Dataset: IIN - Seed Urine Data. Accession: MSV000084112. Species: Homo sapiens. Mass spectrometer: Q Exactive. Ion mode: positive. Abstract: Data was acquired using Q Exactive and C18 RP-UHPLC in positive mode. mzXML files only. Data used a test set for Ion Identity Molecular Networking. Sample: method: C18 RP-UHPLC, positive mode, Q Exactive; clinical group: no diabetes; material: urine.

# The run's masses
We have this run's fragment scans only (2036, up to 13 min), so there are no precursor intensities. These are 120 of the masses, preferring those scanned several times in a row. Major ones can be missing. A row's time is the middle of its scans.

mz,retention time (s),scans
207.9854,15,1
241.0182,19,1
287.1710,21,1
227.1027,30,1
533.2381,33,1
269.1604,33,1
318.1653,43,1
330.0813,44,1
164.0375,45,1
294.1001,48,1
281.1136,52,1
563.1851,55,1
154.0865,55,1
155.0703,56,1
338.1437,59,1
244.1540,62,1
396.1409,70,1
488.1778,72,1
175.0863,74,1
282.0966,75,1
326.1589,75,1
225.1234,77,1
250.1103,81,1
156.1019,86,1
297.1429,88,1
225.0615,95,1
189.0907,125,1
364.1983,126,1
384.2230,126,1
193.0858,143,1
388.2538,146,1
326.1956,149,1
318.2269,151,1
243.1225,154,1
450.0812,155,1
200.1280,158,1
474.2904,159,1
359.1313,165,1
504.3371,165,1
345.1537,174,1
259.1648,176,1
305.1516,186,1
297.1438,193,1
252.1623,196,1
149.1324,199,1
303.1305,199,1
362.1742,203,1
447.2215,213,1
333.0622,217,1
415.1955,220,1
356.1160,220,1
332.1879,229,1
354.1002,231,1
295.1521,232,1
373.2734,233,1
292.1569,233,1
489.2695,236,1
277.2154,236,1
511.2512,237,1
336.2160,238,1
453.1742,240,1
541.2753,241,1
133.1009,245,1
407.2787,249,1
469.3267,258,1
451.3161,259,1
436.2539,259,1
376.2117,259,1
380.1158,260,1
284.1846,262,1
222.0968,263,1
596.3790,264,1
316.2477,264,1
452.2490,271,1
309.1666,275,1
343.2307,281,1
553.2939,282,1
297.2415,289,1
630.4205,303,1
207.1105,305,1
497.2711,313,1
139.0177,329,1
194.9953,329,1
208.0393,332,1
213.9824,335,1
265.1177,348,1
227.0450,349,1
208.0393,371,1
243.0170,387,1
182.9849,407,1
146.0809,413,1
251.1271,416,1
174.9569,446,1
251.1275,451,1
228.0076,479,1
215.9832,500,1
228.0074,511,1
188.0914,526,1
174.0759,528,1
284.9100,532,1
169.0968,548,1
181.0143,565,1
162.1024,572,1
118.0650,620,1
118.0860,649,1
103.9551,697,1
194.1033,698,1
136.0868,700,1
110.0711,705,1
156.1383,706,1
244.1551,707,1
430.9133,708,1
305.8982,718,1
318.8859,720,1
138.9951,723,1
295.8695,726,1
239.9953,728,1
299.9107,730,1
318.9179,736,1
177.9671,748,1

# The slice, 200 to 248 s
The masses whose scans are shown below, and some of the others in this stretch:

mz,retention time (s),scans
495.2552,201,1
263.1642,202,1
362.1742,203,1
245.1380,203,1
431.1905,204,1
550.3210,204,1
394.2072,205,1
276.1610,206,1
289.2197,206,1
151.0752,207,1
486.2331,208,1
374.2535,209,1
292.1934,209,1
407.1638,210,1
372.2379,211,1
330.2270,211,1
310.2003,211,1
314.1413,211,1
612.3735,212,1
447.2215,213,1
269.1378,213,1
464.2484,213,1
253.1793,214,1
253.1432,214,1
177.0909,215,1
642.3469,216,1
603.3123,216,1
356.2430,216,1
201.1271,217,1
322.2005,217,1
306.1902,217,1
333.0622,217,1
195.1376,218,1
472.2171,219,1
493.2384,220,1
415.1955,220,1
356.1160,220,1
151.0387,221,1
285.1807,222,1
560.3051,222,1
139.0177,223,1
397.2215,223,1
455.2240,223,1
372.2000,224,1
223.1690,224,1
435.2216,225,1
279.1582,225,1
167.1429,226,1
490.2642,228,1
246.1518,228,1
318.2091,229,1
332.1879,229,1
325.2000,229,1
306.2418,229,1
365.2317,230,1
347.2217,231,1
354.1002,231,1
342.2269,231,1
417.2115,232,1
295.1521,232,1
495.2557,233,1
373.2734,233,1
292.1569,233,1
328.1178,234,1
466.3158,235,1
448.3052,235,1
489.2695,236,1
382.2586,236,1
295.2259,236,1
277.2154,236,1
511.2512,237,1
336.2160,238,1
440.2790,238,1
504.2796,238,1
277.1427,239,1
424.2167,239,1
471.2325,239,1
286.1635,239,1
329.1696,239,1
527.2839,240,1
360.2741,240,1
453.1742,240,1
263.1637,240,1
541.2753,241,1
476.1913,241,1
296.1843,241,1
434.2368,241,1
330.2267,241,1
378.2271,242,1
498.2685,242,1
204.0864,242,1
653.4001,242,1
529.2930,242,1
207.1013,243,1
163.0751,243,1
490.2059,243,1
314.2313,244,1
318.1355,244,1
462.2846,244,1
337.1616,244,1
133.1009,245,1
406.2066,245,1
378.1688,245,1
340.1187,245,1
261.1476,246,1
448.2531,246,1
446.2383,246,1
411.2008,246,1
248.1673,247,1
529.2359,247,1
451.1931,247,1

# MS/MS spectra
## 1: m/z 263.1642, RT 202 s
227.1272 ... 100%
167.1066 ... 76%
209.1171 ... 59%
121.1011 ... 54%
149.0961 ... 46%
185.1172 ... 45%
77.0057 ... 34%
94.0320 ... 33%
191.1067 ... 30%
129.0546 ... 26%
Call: Best ion formula, uncertain: C16H23O3+.
Peak assignments: 121.1011 C9H13+ loss of C7H10O3 | 129.0546 C6H9O3+ loss of C10H14 | 149.0961 C10H13O+ loss of C6H10O2 | 167.1066 C10H15O2+ loss of C6H8O | 185.1172 C10H17O3+ loss of C6H6 | 191.1067 C12H15O2+ loss of C4H8O | 209.1171 C12H17O3+ loss of C4H6

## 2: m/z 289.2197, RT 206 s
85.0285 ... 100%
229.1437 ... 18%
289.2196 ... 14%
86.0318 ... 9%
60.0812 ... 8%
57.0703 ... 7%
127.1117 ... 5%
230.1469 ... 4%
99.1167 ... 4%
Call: By mass alone: 127.1117 C8H15O+, 85.0285 C4H5O2+, 60.0812 C3H10N+, 57.0703 C4H9+. Often a marker: 85.0285 (the acylcarnitine marker); isomers are possible.

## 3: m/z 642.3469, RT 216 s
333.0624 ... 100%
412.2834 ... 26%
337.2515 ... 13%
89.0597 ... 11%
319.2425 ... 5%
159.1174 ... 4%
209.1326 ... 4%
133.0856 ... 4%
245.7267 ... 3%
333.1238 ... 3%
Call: [M+H]+ of C32H51NO12; a weak lead is CC(CCC(=O)NCC(=O)O)C1CCC2C3C(O)CC4CC(OC5OC(C(=O)O)C(O)C(O)C5O)CCC4(C)C3CC(O)C12C or something close to it. Class: Steroids and steroid derivatives. This scan alone may not settle the call.
Possible structures for C32H51NO12 [M+H]+ (probability): CC(CCC(=O)NCC(=O)O)C1CCC2C3C(O)CC4CC(OC5OC(C(=O)O)C(O)C(O)C5O)CCC4(C)C3CC(O)C12C, p=35% | CC(CCC(=O)NCC(=O)O)C1CCC2C3CCC4CC(OC5OC(C(=O)O)C(O)C(O)C5O)CC(O)C4(C)C3CC(O)C12C, p=8% | none of these, p=57%
Peak assignments: 89.0597 C4H9O2+ | 159.1174 C12H15+ | 319.2425 C24H31+ | 333.0624 C19H11NO5+• | 337.2515 C24H33O+ | 412.2834 C26H38NO3+

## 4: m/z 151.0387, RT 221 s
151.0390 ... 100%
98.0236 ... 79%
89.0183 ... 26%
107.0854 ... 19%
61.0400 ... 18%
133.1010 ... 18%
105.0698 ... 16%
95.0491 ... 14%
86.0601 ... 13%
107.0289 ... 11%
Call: Best ion formula, uncertain: C8H7O3+. Some main peaks are unassigned, so the spectrum may be mixed.

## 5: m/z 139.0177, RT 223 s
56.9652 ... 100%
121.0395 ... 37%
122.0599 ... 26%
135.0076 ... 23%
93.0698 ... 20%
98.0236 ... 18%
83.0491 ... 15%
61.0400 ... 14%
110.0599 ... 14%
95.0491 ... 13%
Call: Unknown.

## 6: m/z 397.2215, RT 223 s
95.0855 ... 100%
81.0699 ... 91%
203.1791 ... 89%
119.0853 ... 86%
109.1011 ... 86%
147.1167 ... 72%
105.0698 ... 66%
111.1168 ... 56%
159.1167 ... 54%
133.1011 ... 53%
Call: By mass alone: 159.1167 C12H15+, 147.1167 C11H15+, 133.1011 C10H13+, 119.0853 C9H11+, 111.1168 C8H15+, 109.1011 C8H13+, 105.0698 C8H9+, 95.0855 C7H11+, 81.0699 C6H9+.

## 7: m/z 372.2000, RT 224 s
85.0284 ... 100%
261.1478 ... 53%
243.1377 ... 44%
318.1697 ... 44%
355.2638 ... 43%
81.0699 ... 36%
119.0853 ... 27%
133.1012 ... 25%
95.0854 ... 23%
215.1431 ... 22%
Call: C18H30NO7+; most likely C18H29NO7 as [M+H]+. No structure assigned.
Peak assignments: 81.0699 C6H9+ | 85.0284 C4H5O2+ | 95.0854 C7H11+ | 119.0853 C9H11+ | 133.1012 C10H13+ | 215.1431 C15H19O+ | 243.1377 C16H19O2+ | 261.1478 C16H21O3+ | 318.1697 C18H24NO4+ loss of 3 H2O

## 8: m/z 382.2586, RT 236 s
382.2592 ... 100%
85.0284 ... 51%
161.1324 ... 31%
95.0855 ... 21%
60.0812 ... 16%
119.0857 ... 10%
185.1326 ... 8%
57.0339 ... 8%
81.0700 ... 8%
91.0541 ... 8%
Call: Fragments are those of a acylcarnitine. Mass fits CAR 14:3;O, C21H35NO5, as [M+H]+.
Peak assignments: 57.0339 C3H5O+ | 60.0812 C3H10N+ | 81.0700 C6H9+ | 85.0284 C4H5O2+ | 91.0541 C7H7+ | 95.0855 C7H11+ | 119.0857 C9H11+ | 161.1324 C12H17+ | 185.1326 C14H17+ | 382.2592 C21H36NO5+ (precursor)

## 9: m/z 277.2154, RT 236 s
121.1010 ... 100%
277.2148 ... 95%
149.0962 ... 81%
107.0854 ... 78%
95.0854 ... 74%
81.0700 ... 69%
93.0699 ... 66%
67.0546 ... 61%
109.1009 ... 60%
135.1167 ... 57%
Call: Composition C18H29O2+; not identified further.
Peak assignments: 67.0546 C5H7+ | 81.0700 C6H9+ loss of C12H20O2 | 93.0699 C7H9+ loss of C11H20O2 | 95.0854 C7H11+ loss of C11H18O2 | 107.0854 C8H11+ loss of C10H18O2 | 109.1009 C8H13+ loss of C10H16O2 | 121.1010 C9H13+ loss of C9H16O2 | 135.1167 C10H15+ loss of C8H14O2 | 149.0962 C10H13O+ loss of C8H16O | 277.2148 C18H29O2+ (precursor)

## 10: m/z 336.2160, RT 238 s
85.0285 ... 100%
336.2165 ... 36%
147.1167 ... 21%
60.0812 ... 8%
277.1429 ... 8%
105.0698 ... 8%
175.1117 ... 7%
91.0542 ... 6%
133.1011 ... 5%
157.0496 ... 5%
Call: Composition C19H30NO4+; not identified further. Class: Fatty Acyls.
Peak assignments: 60.0812 C3H10N+ | 85.0285 C4H5O2+ | 91.0542 C7H7+ | 105.0698 C8H9+ | 133.1011 C10H13+ | 147.1167 C11H15+ loss of C8H15NO4 | 157.0496 C7H9O4+ loss of C12H21N | 175.1117 C12H15O+ loss of C7H15NO3 | 277.1429 C16H21O4+ loss of C3H9N | 336.2165 C19H30NO4+ (precursor)

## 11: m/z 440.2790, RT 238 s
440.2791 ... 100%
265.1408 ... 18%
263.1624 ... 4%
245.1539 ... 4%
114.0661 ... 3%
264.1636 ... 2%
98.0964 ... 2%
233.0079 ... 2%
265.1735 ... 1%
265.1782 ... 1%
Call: By mass alone: 114.0661 C4H8N3O+, 98.0964 C6H12N+.

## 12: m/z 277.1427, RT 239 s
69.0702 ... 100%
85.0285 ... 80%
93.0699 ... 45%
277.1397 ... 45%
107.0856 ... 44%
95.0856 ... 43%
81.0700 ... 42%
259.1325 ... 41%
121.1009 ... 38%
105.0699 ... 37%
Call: Formula only (level 4): ion C16H21O4+; adduct uncertain.
Peak assignments: 69.0702 C5H9+ | 81.0700 C6H9+ loss of C10H12O4 | 85.0285 C4H5O2+ loss of C12H16O2 | 93.0699 C7H9+ loss of C9H12O4 | 95.0856 C7H11+ loss of C9H10O4 | 105.0699 C8H9+ loss of C8H12O4 | 107.0856 C8H11+ loss of C8H10O4 | 121.1009 C9H13+ loss of C7H8O4 | 259.1325 C16H19O3+ loss of H2O

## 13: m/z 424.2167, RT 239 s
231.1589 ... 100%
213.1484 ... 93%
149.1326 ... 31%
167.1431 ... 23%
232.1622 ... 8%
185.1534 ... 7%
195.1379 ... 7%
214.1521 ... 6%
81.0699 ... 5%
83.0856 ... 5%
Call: C18H34NO10+; most likely C18H30O10 as [M+NH4]+. No structure assigned.
Peak assignments: 81.0699 C6H9+ | 83.0856 C6H11+ | 149.1326 C11H17+ | 167.1431 C11H19O+ | 185.1534 C11H21O2+ | 195.1379 C12H19O2+ | 213.1484 C12H21O3+ | 231.1589 C12H23O4+ loss of C6H11NO6

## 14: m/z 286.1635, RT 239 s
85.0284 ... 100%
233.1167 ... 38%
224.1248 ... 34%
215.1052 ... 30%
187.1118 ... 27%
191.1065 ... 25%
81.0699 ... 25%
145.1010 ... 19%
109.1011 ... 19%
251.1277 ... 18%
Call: Level 3: CAR 7:2;O | C14H23NO5 | [M+H]+. The places of the oxygens and of any double bond are not determined.
Peak assignments: 81.0699 C6H9+ | 85.0284 C4H5O2+ | 109.1011 C8H13+ loss of C6H11NO5 | 145.1010 C11H13+ | 187.1118 C13H15O+ | 191.1065 C12H15O2+ | 233.1167 C14H17O3+ loss of 2 H2O + NH3 | 251.1277 C14H19O4+ loss of H2O + NH3

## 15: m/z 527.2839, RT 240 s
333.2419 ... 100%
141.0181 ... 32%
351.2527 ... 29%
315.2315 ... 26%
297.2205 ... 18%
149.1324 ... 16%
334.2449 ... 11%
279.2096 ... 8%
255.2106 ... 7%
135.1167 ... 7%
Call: C27H43O10+; most likely C27H42O10 as [M+H]+. No structure assigned. Class: Steroids and steroid derivatives.
Possible structures for C27H42O10 [M+H]+ (probability): CC12CC(=O)C3C(CCC4CC(OC5OC(C(=O)O)C(O)C(O)C5O)CCC43C)C1CCC2C(O)CO, p=8% | CC12CCC(O)CC1CCC1C2CCC2(C)C1CCC2(O)C(=O)COC1OC(C(=O)O)C(O)C(O)C1O, p=4% | none of these, p=88%
Peak assignments: 135.1167 C10H15+ | 141.0181 C6H5O4+ | 149.1324 C11H17+ | 255.2106 C19H27+ | 279.2096 C21H27+ | 297.2205 C21H29O+ | 315.2315 C21H31O2+ | 333.2419 C21H33O3+ loss of C6H10O7 | 351.2527 C21H35O4+ loss of C6H8O6

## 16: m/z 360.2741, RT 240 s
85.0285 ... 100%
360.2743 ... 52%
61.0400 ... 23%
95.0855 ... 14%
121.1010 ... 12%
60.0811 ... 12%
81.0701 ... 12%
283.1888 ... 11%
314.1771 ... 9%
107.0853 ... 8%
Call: CAR 12:0;O, C19H37NO5, [M+H]+; acylcarnitine by its class-specific fragments.
Peak assignments: 60.0811 C3H10N+ | 81.0701 C6H9+ | 85.0285 C4H5O2+ | 95.0855 C7H11+ | 107.0853 C8H11+ | 121.1010 C9H13+ | 360.2743 C19H38NO5+ (precursor)

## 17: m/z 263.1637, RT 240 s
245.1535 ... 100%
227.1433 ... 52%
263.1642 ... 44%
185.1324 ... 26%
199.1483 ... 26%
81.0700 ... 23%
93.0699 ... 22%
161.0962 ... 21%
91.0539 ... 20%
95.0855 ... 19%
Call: Composition C16H23O3+; not identified further.
Peak assignments: 81.0700 C6H9+ loss of C10H14O3 | 91.0539 C7H7+ loss of C9H16O3 | 93.0699 C7H9+ loss of C9H14O3 | 95.0855 C7H11+ loss of C9H12O3 | 161.0962 C11H13O+ loss of C5H10O2 | 185.1324 C14H17+ loss of C2H6O3 | 199.1483 C15H19+ loss of CH2O2 + H2O | 227.1433 C16H19O+ loss of 2 H2O | 245.1535 C16H21O2+ loss of H2O | 263.1642 C16H23O3+ (precursor)

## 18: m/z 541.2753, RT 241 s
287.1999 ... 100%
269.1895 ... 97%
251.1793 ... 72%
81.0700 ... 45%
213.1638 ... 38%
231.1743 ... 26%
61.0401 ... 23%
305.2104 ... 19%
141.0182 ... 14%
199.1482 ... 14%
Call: Tentative formulas, best first: C26H41N2O10+ 0.46. By mass alone: 141.0182 C6H5O4+, 81.0700 C6H9+.

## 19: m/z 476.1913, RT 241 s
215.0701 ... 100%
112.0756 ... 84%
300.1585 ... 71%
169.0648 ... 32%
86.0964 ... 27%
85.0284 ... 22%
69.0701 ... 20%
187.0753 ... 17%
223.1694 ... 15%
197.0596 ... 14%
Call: C24H30NO9+; most likely C24H29NO9 as [M+H]+. No structure assigned.
Peak assignments: 69.0701 C5H9+ | 85.0284 C4H5O2+ | 86.0964 C5H12N+ | 112.0756 C6H10NO+ | 169.0648 C12H9O+ | 187.0753 C12H11O2+ | 197.0596 C13H9O2+ | 215.0701 C13H11O3+ | 223.1694 C14H23O2+ | 300.1585 C18H22NO3+ loss of C6H8O6

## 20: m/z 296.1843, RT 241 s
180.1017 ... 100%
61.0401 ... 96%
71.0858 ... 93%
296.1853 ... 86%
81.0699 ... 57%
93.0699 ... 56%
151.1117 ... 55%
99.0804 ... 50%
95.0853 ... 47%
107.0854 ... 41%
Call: By mass alone: 151.1117 C10H15O+, 107.0854 C8H11+, 99.0804 C6H11O+, 95.0853 C7H11+, 93.0699 C7H9+, 81.0699 C6H9+, 71.0858 C5H11+.

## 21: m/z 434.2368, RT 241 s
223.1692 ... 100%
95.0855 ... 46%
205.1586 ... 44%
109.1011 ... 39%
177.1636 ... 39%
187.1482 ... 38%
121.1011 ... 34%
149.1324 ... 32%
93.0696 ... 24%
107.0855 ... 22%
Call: C20H36NO9+; most likely C20H32O9 as [M+NH4]+. No structure assigned.
Peak assignments: 93.0696 C7H9+ | 95.0855 C7H11+ | 107.0855 C8H11+ | 109.1011 C8H13+ | 121.1011 C9H13+ | 149.1324 C11H17+ | 177.1636 C13H21+ | 187.1482 C14H19+ | 205.1586 C14H21O+ | 223.1692 C14H23O2+

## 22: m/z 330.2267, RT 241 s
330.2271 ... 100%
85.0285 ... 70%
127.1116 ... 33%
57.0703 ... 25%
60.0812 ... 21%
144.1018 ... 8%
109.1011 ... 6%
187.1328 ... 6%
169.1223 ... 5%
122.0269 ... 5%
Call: Level 3: CAR 10:1;O | C17H31NO5 | [M+H]+.
Peak assignments: 57.0703 C4H9+ | 60.0812 C3H10N+ | 85.0285 C4H5O2+ | 109.1011 C8H13+ | 127.1116 C8H15O+ | 144.1018 C7H14NO2+ loss of C10H18O3 | 169.1223 C10H17O2+ loss of C7H15NO3 | 187.1328 C10H19O3+ loss of C7H13NO2 | 330.2271 C17H32NO5+ (precursor)

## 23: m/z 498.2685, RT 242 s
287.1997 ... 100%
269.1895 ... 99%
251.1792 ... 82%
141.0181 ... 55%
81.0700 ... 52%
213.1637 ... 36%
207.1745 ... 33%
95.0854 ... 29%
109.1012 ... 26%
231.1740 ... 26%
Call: C25H40NO9+; most likely C25H36O9 as [M+NH4]+. No structure assigned. Class: Steroids and steroid derivatives.
Peak assignments: 81.0700 C6H9+ | 95.0854 C7H11+ | 109.1012 C8H13+ | 141.0181 C6H5O4+ | 207.1745 C14H23O+ | 213.1637 C16H21+ | 231.1740 C16H23O+ | 251.1792 C19H23+ | 269.1895 C19H25O+ | 287.1997 C19H27O2+

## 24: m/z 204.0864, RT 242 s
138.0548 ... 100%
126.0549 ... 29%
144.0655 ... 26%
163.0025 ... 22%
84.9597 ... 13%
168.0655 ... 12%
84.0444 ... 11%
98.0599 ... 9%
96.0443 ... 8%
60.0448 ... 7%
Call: Composition C8H14NO5+; not identified further. Class: Organooxygen compounds.
Peak assignments: 60.0448 C2H6NO+ loss of C6H8O4 | 84.0444 C4H6NO+ loss of C4H8O4 | 96.0443 C5H6NO+ loss of C3H8O4 | 98.0599 C5H8NO+ loss of C3H6O4 | 126.0549 C6H8NO2+ loss of C2H6O3 | 138.0548 C7H8NO2+ | 144.0655 C6H10NO3+ loss of C2H4O2 | 168.0655 C8H10NO3+ loss of 2 H2O

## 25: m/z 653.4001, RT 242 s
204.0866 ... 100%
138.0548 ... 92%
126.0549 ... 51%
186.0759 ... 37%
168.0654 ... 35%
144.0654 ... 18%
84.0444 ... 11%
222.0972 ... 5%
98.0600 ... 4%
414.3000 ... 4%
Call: [M+H]+ of C34H56N2O10; a weak lead is CC(=O)NC1C(OC2CCC3(C)C(C2)CC(O)C2C3CCC3(C)C(C(C)CCC(=O)NCC(=O)O)CCC23)OC(CO)C(O)C1O or something close to it. Class: Steroids and steroid derivatives.
Peak assignments: 84.0444 C4H6NO+ | 98.0600 C5H8NO+ | 126.0549 C6H8NO2+ | 138.0548 C7H8NO2+ | 144.0654 C6H10NO3+ | 168.0654 C8H10NO3+ | 186.0759 C8H12NO4+ | 204.0866 C8H14NO5+ | 222.0972 C8H16NO6+ | 414.3000 C26H40NO3+

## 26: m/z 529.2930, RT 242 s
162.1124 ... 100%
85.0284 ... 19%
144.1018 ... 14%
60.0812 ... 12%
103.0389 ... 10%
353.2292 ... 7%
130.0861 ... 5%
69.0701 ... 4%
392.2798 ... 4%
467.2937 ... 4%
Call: Tentative formulas, best first: C26H45N2O7S+ 0.51. Assuming C26H45N2O7S+: fragments: 162.1124 C7H16NO3+, 144.1018 C7H14NO2+, 130.0861 C6H12NO2+, 103.0389 C4H7O3+, 85.0284 C4H5O2+, 60.0812 C3H10N+.

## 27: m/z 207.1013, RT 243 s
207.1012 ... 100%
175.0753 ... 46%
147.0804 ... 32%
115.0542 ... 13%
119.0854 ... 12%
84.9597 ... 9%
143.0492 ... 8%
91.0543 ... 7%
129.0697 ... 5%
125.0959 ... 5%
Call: Composition C12H15O3+; not identified further.
Possible structures for C12H16O4 [M+H-H2O]+ (probability): COc1cc(C=CC(C)O)cc(OC)c1O (in silico), p=13% | none of these, p=87%
Peak assignments: 91.0543 C7H7+ loss of C5H8O3 | 115.0542 C9H7+ loss of C3H8O3 | 119.0854 C9H11+ loss of C3H4O3 | 125.0959 C8H13O+ loss of C4H2O2 | 129.0697 C10H9+ loss of C2H6O3 | 143.0492 C10H7O+ | 147.0804 C10H11O+ loss of C2H4O2 | 175.0753 C11H11O2+ loss of CH4O | 207.1012 C12H15O3+ (precursor)

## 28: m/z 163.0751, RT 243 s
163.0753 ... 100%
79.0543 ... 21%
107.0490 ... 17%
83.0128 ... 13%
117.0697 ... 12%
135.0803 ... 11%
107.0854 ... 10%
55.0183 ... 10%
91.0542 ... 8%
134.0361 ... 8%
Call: Composition C10H11O2+; not identified further.
Peak assignments: 55.0183 C3H3O+ loss of C7H8O | 79.0543 C6H7+ loss of C4H4O2 | 83.0128 C4H3O2+ loss of C6H8 | 91.0542 C7H7+ loss of C3H4O2 | 107.0490 C7H7O+ loss of C3H4O | 107.0854 C8H11+ loss of C2O2 | 117.0697 C9H9+ loss of CH2O2 | 134.0361 C8H6O2+• | 135.0803 C9H11O+ loss of CO | 163.0753 C10H11O2+ (precursor)

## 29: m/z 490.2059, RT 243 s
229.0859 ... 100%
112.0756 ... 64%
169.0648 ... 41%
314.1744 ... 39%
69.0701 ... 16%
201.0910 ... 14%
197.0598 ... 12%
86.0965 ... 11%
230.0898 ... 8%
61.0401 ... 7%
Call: C25H32NO9+; most likely C25H31NO9 as [M+H]+. No structure assigned.
Possible structures for C25H31NO9 [M+H]+ (probability): COc1cc(C=CC=CC=CC(=O)N2CCCCC2)ccc1OC1OC(C(=O)O)C(O)C(O)C1O (in silico), p=15% | none of these, p=85%
Peak assignments: 69.0701 C5H9+ | 86.0965 C5H12N+ | 112.0756 C6H10NO+ | 169.0648 C12H9O+ | 197.0598 C13H9O2+ | 201.0910 C13H13O2+ | 229.0859 C14H13O3+ | 314.1744 C19H24NO3+ loss of C6H8O6

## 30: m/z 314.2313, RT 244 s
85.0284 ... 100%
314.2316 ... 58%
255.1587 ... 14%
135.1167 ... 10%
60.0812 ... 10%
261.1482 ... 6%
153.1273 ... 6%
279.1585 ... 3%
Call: Lipid: CAR 10:1 (C17H31NO4, [M+H]+).
Peak assignments: 60.0812 C3H10N+ | 85.0284 C4H5O2+ | 135.1167 C10H15+ loss of C7H17NO4 | 153.1273 C10H17O+ loss of C7H15NO3 | 255.1587 C14H23O4+ loss of C3H9N | 314.2316 C17H32NO4+ (precursor)

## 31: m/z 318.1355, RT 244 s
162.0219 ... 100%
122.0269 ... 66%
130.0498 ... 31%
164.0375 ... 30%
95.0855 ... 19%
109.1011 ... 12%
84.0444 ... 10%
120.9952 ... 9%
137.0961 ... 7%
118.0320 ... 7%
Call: Best ion formula, uncertain: C14H24NO5S+.
Peak assignments: 84.0444 C4H6NO+ | 95.0855 C7H11+ | 109.1011 C8H13+ | 118.0320 C4H8NOS+ | 120.9952 C3H5O3S+ loss of C11H19NO2 | 122.0269 C3H8NO2S+ loss of C11H16O3 | 130.0498 C5H8NO3+ loss of C9H16O2S | 137.0961 C9H13O+ loss of C5H11NO4S | 162.0219 C5H8NO3S+ loss of C9H16O2 | 164.0375 C5H10NO3S+ loss of C9H14O2

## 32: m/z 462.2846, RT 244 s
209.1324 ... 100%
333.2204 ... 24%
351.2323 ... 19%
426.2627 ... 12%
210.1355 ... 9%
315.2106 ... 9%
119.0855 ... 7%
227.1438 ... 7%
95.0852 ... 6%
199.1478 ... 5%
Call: C26H40NO6+; most likely C26H39NO6 as [M+H]+. No structure assigned. Class: Steroids and steroid derivatives.
Possible structures for C26H39NO6 [M+H]+ (probability): CC(CCC(=O)NCC(=O)O)C1CCC2C3C(O)CC4=CC(=O)CCC4(C)C3CC(O)C12C (in silico), p=10% | none of these, p=90%
Peak assignments: 95.0852 C7H11+ | 119.0855 C9H11+ | 199.1478 C15H19+ | 209.1324 C16H17+ | 227.1438 C16H19O+ | 315.2106 C24H27+ | 333.2204 C24H29O+ | 351.2323 C24H31O2+ | 426.2627 C26H36NO4+ loss of 2 H2O

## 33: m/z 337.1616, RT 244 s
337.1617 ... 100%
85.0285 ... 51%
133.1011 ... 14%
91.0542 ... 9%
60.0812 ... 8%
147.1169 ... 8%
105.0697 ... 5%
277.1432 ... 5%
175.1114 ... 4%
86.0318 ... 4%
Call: C16H26NaO6+; most likely C16H26O6 as [M+Na]+. No structure assigned. This ion alone may not settle the call.
Peak assignments: 85.0285 C4H5O2+ | 91.0542 C7H7+ | 105.0697 C8H9+ | 133.1011 C10H13+ | 147.1169 C11H15+ loss of C5H11NaO6 | 175.1114 C12H15O+ | 277.1432 C16H21O4+ | 337.1617 C16H26NaO6+ (precursor)

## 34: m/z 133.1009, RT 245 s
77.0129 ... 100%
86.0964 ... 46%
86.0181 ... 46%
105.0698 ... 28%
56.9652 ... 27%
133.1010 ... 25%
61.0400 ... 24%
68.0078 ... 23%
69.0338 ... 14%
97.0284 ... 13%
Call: Precursor loses C2H4 to 105.0698. By mass alone: 105.0698 C8H9+.

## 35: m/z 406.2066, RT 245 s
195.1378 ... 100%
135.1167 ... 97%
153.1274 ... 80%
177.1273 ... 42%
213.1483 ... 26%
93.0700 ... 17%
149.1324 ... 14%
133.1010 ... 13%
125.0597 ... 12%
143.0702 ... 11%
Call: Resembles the [M+NH4]+ spectrum of 2-[2-[(Z)-pent-2-enyl]-3-[3,4,5-trihydroxy-6-(hydroxymethyl)oxan-2-yl]oxycyclopentyl]acetic acid (CCC=CCC1C(CC(=O)O)CCC1OC1OC(CO)C(O)C(O)C1O, m/z 392.2279); the precursor differs by +O -H2. So [M+NH4]+ of C18H28O9. Suggests CH2 oxidized to a carbonyl. The formula is firmer than the structure.
Peak assignments: 93.0700 C7H9+ | 125.0597 C7H9O2+ | 133.1010 C10H13+ | 135.1167 C10H15+ | 149.1324 C11H17+ | 153.1274 C10H17O+ | 177.1273 C12H17O+ | 195.1378 C12H19O2+

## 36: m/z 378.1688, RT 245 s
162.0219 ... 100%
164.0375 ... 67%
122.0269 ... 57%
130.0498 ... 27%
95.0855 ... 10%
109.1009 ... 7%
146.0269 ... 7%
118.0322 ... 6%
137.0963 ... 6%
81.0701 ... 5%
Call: Tentative formulas, best first: C15H28N3O6S+ 0.39. By mass alone: 137.0963 C9H13O+, 130.0498 C5H8NO3+, 109.1009 C8H13+, 95.0855 C7H11+, 81.0701 C6H9+.

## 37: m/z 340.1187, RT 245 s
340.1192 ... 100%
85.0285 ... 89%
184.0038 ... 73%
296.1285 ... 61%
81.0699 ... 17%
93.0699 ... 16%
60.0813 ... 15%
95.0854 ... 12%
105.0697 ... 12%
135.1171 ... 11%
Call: Tentative formulas, best first: C14H23NNaO5S+ 0.08. Precursor loses CO2 to 296.1285. By mass alone: 135.1171 C10H15+, 105.0697 C8H9+, 95.0854 C7H11+, 93.0699 C7H9+, 85.0285 C4H5O2+, 81.0699 C6H9+, 60.0813 C3H10N+. Often a marker: 85.0285 (the acylcarnitine marker); isomers are possible.

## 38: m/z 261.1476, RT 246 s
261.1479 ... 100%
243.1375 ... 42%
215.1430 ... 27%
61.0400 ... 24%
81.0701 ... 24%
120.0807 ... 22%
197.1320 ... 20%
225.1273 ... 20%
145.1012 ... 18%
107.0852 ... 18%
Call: Precursor loses H2O to 243.1375, 2 H2O to 225.1273, CH2O2 to 215.1430, CH2O2 + H2O to 197.1320. By mass alone: 145.1012 C11H13+, 107.0852 C8H11+, 81.0701 C6H9+.

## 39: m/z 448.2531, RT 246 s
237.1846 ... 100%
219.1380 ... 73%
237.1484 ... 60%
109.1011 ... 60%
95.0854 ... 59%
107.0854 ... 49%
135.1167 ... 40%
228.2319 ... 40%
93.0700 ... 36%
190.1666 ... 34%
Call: Best ion formula, uncertain: C21H38NO9+. This scan alone may not settle the call.
Peak assignments: 93.0700 C7H9+ | 95.0854 C7H11+ | 107.0854 C8H11+ | 109.1011 C8H13+ | 135.1167 C10H15+ | 219.1380 C14H19O2+ | 228.2319 C14H30NO+ | 237.1484 C14H21O3+ | 237.1846 C15H25O2+

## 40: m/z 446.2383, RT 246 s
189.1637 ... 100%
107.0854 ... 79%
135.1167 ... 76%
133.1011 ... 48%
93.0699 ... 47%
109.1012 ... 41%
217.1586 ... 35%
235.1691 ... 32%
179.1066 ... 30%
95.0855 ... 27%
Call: C21H36NO9+; most likely C21H32O9 as [M+NH4]+. No structure assigned.
Peak assignments: 93.0699 C7H9+ | 95.0855 C7H11+ | 107.0854 C8H11+ | 109.1012 C8H13+ | 133.1011 C10H13+ | 135.1167 C10H15+ | 179.1066 C11H15O2+ | 189.1637 C14H21+ | 217.1586 C15H21O+ | 235.1691 C15H23O2+

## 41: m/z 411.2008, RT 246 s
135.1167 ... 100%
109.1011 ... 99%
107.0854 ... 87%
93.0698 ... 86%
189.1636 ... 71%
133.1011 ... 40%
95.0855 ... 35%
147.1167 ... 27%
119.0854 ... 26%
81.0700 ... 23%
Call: Appears at about the same time as scan 40, and the two masses fit one molecule, C21H32O9, as [M+NH4]+ there and [M+H-H2O]+ here. The ion is then C21H31O8+.
Peak assignments: 81.0700 C6H9+ | 93.0698 C7H9+ | 95.0855 C7H11+ | 107.0854 C8H11+ | 109.1011 C8H13+ | 119.0854 C9H11+ | 133.1011 C10H13+ | 135.1167 C10H15+ | 147.1167 C11H15+ | 189.1636 C14H21+

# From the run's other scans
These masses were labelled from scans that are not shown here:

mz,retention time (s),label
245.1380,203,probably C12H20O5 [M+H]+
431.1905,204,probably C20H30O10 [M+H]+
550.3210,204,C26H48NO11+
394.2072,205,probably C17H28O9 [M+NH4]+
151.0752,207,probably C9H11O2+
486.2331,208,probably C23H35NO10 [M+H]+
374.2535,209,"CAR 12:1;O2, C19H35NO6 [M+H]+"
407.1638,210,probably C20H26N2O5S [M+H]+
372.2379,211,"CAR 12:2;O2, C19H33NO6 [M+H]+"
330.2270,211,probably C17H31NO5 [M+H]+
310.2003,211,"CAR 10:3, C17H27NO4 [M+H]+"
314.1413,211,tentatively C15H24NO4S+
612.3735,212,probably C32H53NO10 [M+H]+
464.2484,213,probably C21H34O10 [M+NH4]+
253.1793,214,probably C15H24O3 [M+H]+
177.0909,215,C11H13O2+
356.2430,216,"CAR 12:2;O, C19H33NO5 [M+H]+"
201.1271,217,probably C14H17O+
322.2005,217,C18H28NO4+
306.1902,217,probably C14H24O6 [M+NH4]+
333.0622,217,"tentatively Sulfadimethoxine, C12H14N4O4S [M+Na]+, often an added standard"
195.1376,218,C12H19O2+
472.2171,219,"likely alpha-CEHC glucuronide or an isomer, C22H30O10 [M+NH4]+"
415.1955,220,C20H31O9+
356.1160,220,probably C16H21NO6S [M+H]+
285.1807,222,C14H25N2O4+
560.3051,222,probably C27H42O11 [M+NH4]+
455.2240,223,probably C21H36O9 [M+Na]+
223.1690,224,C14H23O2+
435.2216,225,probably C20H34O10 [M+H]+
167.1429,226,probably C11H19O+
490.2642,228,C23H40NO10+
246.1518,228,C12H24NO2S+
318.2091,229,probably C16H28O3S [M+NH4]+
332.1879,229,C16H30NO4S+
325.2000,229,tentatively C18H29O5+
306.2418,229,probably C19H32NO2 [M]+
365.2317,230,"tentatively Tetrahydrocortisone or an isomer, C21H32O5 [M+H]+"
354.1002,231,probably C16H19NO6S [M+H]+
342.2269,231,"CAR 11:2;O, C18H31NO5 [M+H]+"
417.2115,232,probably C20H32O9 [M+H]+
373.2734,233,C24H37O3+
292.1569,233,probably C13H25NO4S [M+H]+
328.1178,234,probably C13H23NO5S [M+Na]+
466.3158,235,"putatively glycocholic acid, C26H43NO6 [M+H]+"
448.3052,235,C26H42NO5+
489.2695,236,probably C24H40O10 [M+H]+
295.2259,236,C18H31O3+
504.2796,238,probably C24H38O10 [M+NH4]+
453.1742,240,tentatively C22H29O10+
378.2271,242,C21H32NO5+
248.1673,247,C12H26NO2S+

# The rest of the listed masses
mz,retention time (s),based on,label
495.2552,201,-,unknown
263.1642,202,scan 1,tentatively C16H23O3+
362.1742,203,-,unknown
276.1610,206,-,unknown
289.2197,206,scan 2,unknown
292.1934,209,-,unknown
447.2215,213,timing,probably [M+H]+ of the molecule that gives 464.2484 (C21H34O10)
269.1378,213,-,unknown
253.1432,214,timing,probably [M+H-2H2O]+ of the molecule that gives 306.1902 (C14H24O6)
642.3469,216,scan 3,"tentatively CC(CCC(=O)NCC(=O)O)C1CCC2C3C(O)CC4CC(OC5OC(C(=O)O)C(O)C(O)C5O)CCC4(C)C3CC(O)C12C or an isomer, C32H51NO12 [M+H]+"
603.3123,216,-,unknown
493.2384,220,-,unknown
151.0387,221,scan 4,tentatively C8H7O3+ (the spectrum may be mixed)
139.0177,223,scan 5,unknown
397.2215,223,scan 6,unknown
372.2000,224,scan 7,probably C18H29NO7 [M+H]+
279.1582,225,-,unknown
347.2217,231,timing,probably [M+H-H2O]+ of the molecule that gives 365.2317 (tentatively Tetrahydrocortisone or an isomer)
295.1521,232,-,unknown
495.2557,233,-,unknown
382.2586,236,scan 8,"CAR 14:3;O, C21H35NO5 [M+H]+"
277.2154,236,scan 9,C18H29O2+
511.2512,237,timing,probably [M+Na]+ of the molecule that gives 489.2695 (C24H40O10)
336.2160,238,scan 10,C19H30NO4+
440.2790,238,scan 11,unknown
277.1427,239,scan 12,C16H21O4+
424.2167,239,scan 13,probably C18H30O10 [M+NH4]+
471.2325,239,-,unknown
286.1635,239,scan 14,"CAR 7:2;O, C14H23NO5 [M+H]+"
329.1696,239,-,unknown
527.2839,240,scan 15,probably C27H42O10 [M+H]+
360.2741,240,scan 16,"CAR 12:0;O, C19H37NO5 [M+H]+"
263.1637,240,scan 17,C16H23O3+
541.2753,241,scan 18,unknown
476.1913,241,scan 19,probably C24H29NO9 [M+H]+
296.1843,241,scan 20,unknown
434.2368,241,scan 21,probably C20H32O9 [M+NH4]+
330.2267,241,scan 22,"CAR 10:1;O, C17H31NO5 [M+H]+"
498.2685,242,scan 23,probably C25H36O9 [M+NH4]+
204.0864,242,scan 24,C8H14NO5+
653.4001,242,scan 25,"tentatively CC(=O)NC1C(OC2CCC3(C)C(C2)CC(O)C2C3CCC3(C)C(C(C)CCC(=O)NCC(=O)O)CCC23)OC(CO)C(O)C1O or an isomer, C34H56N2O10 [M+H]+"
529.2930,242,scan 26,unknown
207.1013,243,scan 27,C12H15O3+
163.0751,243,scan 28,C10H11O2+
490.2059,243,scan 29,probably C25H31NO9 [M+H]+
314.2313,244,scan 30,"CAR 10:1, C17H31NO4 [M+H]+"
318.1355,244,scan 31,tentatively C14H24NO5S+
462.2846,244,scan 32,probably C26H39NO6 [M+H]+
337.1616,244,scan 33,probably C16H26O6 [M+Na]+
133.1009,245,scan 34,unknown
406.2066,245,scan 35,probably C18H28O9 [M+NH4]+
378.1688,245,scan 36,unknown
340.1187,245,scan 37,unknown
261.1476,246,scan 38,unknown
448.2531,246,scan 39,tentatively C21H38NO9+
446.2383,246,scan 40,probably C21H32O9 [M+NH4]+
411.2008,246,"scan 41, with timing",probably [M+H-H2O]+ of the molecule that gives 446.2383 (C21H32O9)
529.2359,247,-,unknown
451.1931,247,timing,probably [M+Na]+ of the molecule that gives 446.2383 (C21H32O9)

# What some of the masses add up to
- At 213 s, 2 masses probably come from one molecule, C21H34O10: 464.2484 [M+NH4]+ and 447.2215 [M+H]+.
- At 217 s, 2 masses probably come from one molecule, C14H24O6: 306.1902 [M+NH4]+ and 253.1432 [M+H-2H2O]+.
- At 230 s, 2 masses probably come from one molecule, tentatively Tetrahydrocortisone or an isomer (C21H32O5): 365.2317 [M+H]+ and 347.2217 [M+H-H2O]+.
- At 236 s, 2 masses probably come from one molecule, C24H40O10: 489.2695 [M+H]+ and 511.2512 [M+Na]+.
- At 246 s, 3 masses probably come from one molecule, C21H32O9: 446.2383 [M+NH4]+, 451.1931 [M+Na]+ and 411.2008 [M+H-H2O]+.